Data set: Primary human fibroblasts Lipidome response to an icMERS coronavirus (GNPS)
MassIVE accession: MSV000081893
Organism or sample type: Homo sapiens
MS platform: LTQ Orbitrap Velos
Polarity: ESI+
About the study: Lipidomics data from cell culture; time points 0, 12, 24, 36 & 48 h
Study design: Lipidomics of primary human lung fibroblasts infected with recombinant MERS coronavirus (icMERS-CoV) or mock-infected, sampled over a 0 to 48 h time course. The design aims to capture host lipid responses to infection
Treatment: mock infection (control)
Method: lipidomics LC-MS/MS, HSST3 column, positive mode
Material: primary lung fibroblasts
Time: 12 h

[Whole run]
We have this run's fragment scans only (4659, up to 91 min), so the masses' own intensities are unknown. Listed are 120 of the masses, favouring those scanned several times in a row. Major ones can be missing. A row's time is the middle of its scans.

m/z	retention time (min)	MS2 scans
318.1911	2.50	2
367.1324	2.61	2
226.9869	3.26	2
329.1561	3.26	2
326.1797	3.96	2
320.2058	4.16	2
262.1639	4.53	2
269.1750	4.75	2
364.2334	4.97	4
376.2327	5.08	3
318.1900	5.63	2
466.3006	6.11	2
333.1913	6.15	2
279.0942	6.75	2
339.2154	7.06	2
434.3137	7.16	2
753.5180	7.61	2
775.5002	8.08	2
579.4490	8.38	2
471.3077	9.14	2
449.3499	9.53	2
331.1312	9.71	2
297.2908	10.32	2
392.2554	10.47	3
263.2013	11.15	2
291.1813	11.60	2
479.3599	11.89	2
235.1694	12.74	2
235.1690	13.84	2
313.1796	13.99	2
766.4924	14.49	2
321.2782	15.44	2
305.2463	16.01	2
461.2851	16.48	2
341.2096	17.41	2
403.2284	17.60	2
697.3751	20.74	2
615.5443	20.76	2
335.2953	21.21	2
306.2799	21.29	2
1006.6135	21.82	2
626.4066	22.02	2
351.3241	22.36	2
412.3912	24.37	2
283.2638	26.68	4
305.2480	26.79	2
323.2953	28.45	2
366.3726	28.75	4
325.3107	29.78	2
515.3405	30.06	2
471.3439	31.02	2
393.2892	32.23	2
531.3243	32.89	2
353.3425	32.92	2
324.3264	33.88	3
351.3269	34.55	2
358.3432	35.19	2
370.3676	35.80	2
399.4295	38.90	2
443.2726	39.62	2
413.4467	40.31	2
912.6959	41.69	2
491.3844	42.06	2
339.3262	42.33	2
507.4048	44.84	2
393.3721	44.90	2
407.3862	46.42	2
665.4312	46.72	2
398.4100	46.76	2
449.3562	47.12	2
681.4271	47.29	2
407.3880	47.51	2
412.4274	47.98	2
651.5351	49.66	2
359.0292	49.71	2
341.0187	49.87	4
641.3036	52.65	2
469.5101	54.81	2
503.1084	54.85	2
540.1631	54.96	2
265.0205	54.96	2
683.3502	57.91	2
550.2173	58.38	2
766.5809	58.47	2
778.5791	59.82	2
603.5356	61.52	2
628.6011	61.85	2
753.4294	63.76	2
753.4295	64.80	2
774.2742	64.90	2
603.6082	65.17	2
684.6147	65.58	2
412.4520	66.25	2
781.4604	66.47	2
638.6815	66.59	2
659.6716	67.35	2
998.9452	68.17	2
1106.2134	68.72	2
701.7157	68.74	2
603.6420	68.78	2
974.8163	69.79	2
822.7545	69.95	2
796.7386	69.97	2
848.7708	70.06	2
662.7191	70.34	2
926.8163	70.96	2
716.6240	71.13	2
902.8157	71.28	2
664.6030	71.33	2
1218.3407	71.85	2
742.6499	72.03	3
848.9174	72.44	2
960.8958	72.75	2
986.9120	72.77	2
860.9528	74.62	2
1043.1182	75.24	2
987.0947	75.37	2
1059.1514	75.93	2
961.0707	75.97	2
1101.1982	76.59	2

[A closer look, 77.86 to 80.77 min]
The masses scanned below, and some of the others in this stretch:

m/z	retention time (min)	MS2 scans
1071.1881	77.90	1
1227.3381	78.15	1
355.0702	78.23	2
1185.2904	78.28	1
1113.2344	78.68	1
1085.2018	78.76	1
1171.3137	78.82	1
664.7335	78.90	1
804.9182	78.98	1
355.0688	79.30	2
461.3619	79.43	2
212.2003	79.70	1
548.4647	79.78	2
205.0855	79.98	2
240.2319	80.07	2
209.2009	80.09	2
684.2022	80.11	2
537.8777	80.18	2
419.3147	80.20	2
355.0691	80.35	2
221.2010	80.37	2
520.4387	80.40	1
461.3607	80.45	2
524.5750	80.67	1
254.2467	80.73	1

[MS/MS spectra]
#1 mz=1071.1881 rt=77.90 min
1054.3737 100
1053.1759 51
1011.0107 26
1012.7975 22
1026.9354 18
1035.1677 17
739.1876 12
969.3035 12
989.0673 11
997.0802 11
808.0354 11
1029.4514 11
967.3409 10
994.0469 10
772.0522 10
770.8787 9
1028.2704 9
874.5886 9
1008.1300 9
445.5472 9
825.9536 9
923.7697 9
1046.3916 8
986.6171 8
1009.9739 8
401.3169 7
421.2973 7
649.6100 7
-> Neutral losses: H2O to 1053.1759, 2 H2O to 1035.1677. No formula scored well. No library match.

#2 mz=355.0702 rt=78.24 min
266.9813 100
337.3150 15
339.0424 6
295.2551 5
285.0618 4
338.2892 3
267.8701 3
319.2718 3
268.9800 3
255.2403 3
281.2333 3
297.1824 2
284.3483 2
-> Likely siloxane background ion. This scan alone may not settle the call.

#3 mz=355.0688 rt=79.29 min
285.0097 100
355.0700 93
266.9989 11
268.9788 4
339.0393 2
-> Likely siloxane background ion.

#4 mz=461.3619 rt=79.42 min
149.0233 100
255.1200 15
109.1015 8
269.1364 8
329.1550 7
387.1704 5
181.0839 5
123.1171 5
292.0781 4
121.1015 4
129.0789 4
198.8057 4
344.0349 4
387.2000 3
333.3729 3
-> Tentative composition C29H49O4+. This scan alone may not settle the call.
Peak formulas, by exact mass: 149.0233 C8H5O3+ | 123.1171 C9H15+ | 121.1015 C9H13+ | 109.1015 C8H13+
Chance of each structure for C29H48O4 [M+H]+: 1-O-decyl 2-O-undecyl benzene-1,2-dicarboxylate, CCCCCCCCCCCOC(=O)c1ccccc1C(=O)OCCCCCCCCCC (0.12) | 2-henicosoxycarbonylbenzoic acid, CCCCCCCCCCCCCCCCCCCCCOC(=O)c1ccccc1C(=O)O (0.05) | other (0.83)

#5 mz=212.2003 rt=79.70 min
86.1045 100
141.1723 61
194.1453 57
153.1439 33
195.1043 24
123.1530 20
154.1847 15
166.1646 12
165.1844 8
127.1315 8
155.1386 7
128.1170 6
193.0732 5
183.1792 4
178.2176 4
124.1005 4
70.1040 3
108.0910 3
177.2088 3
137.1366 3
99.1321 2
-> Tentative composition C13H26NO+. This scan alone may not settle the call. Some main peaks are unassigned, so the spectrum may be mixed.

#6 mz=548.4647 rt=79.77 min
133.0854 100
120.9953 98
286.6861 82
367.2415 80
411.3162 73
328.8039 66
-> Tentative composition C34H62NO4+. This scan alone may not settle the call.

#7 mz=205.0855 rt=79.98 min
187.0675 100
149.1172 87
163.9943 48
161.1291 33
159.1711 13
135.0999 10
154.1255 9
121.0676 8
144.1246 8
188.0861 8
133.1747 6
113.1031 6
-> Tentative composition C12H13O3+. This scan alone may not settle the call. Some main peaks are unassigned, so the spectrum may be mixed.

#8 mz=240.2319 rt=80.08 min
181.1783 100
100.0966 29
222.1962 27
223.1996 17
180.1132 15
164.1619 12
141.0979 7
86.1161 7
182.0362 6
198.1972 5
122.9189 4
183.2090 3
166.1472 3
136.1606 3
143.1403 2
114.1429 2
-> Tentative composition C15H30NO+. This scan alone may not settle the call. Some main peaks are unassigned, so the spectrum may be mixed.

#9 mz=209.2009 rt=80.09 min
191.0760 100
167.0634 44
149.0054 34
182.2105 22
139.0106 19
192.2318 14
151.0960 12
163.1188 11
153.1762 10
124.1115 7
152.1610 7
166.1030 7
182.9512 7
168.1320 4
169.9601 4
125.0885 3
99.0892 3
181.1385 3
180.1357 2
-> Composition C13H25N2+; not identified further. This scan alone may not settle the call. Some main peaks are unassigned, so the spectrum may be mixed.

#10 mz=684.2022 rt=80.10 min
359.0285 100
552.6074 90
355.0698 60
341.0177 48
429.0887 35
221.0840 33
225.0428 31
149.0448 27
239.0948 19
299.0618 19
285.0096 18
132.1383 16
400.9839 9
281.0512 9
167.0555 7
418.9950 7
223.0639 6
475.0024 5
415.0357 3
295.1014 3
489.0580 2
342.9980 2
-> Likely siloxane background ion.

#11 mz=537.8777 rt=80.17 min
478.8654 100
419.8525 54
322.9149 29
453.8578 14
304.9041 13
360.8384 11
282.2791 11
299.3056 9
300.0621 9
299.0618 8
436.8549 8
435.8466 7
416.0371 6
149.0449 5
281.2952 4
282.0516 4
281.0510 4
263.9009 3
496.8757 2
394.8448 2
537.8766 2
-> Likely inorganic or metal-containing ion.

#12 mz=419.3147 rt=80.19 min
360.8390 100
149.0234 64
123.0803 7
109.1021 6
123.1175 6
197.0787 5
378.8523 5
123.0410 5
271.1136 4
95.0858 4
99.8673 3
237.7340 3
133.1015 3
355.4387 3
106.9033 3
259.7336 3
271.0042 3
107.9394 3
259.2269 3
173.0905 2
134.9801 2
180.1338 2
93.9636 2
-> C26H43O4+; most likely C26H42O4 as [M+H]+. No structure assigned. Some main peaks are unassigned, so the spectrum may be mixed.

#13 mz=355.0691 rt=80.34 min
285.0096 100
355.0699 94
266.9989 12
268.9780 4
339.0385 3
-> Likely siloxane background ion.

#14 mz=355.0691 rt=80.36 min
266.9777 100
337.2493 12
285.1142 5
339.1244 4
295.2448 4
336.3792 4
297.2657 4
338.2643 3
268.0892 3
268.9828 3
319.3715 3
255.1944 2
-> Likely siloxane background ion. This scan alone may not settle the call.

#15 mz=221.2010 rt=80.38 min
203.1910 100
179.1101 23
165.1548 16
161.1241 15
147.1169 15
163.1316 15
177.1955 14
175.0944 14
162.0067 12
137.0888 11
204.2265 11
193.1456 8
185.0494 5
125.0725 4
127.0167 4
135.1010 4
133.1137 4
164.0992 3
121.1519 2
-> Neutral losses: H2O to 203.1910. Small ions: 147.1169 C11H15+. No formula scored well. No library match.

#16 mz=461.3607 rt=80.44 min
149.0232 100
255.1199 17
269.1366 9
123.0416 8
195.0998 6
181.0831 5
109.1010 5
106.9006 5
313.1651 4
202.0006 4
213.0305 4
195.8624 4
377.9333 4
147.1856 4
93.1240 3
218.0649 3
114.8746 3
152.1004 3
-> C29H49O4+; most likely C29H48O4 as [M+H]+. No structure assigned. Likely class: Benzene and substituted derivatives. This scan alone may not settle the call.
Peak formulas, by exact mass: 149.0232 C8H5O3+ | 109.1010 C8H13+
Chance of each structure for C29H48O4 [M+H]+: 1-O-decyl 2-O-undecyl benzene-1,2-dicarboxylate, CCCCCCCCCCCOC(=O)c1ccccc1C(=O)OCCCCCCCCCC (0.19) | 2-henicosoxycarbonylbenzoic acid, CCCCCCCCCCCCCCCCCCCCCOC(=O)c1ccccc1C(=O)O (0.09) | other (0.72)

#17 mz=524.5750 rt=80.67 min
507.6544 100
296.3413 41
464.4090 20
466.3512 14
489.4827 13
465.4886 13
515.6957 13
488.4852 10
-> Tentative composition C35H74NO+. This scan alone may not settle the call.

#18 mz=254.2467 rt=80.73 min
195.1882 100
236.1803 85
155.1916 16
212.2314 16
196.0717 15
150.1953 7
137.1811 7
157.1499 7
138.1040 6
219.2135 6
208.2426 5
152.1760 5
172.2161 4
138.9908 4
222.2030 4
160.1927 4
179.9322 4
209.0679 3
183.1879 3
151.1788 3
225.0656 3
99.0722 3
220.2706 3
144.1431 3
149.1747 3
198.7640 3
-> Tentative composition C16H32NO+. This scan alone may not settle the call. Some main peaks are unassigned, so the spectrum may be mixed.

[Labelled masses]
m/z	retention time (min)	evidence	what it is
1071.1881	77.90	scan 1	no label
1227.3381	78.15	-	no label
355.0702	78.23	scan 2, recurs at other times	probably a siloxane background ion (perhaps background, or a peak's tail)
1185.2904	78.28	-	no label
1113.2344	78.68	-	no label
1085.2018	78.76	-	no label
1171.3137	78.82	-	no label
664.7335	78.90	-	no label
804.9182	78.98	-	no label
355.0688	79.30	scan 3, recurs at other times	probably a siloxane background ion (perhaps background, or a peak's tail)
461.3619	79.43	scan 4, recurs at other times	tentatively C29H49O4+ (perhaps background, or a peak's tail)
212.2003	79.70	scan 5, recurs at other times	tentatively C13H26NO+ (the spectrum may be mixed) (perhaps background, or a peak's tail)
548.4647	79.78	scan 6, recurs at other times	tentatively C34H62NO4+ (perhaps background, or a peak's tail)
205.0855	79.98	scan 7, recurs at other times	tentatively C12H13O3+ (the spectrum may be mixed) (perhaps background, or a peak's tail)
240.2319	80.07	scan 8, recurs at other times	tentatively C15H30NO+ (the spectrum may be mixed) (perhaps background, or a peak's tail)
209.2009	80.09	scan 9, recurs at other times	probably C13H25N2+ (the spectrum may be mixed) (perhaps background, or a peak's tail)
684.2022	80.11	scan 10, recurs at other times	probably a siloxane background ion (perhaps background, or a peak's tail)
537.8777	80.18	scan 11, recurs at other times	probably an inorganic or metal-containing ion (perhaps background, or a peak's tail)
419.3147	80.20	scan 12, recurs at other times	probably C26H42O4 [M+H]+ (the spectrum may be mixed) (perhaps background, or a peak's tail)
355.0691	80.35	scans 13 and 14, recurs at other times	probably a siloxane background ion (perhaps background, or a peak's tail)
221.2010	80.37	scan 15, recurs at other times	no label (perhaps background, or a peak's tail)
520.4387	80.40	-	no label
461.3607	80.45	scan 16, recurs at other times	probably C29H48O4 [M+H]+ (perhaps background, or a peak's tail)
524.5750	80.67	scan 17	tentatively C35H74NO+
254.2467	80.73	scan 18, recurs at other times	tentatively C16H32NO+ (the spectrum may be mixed) (perhaps background, or a peak's tail)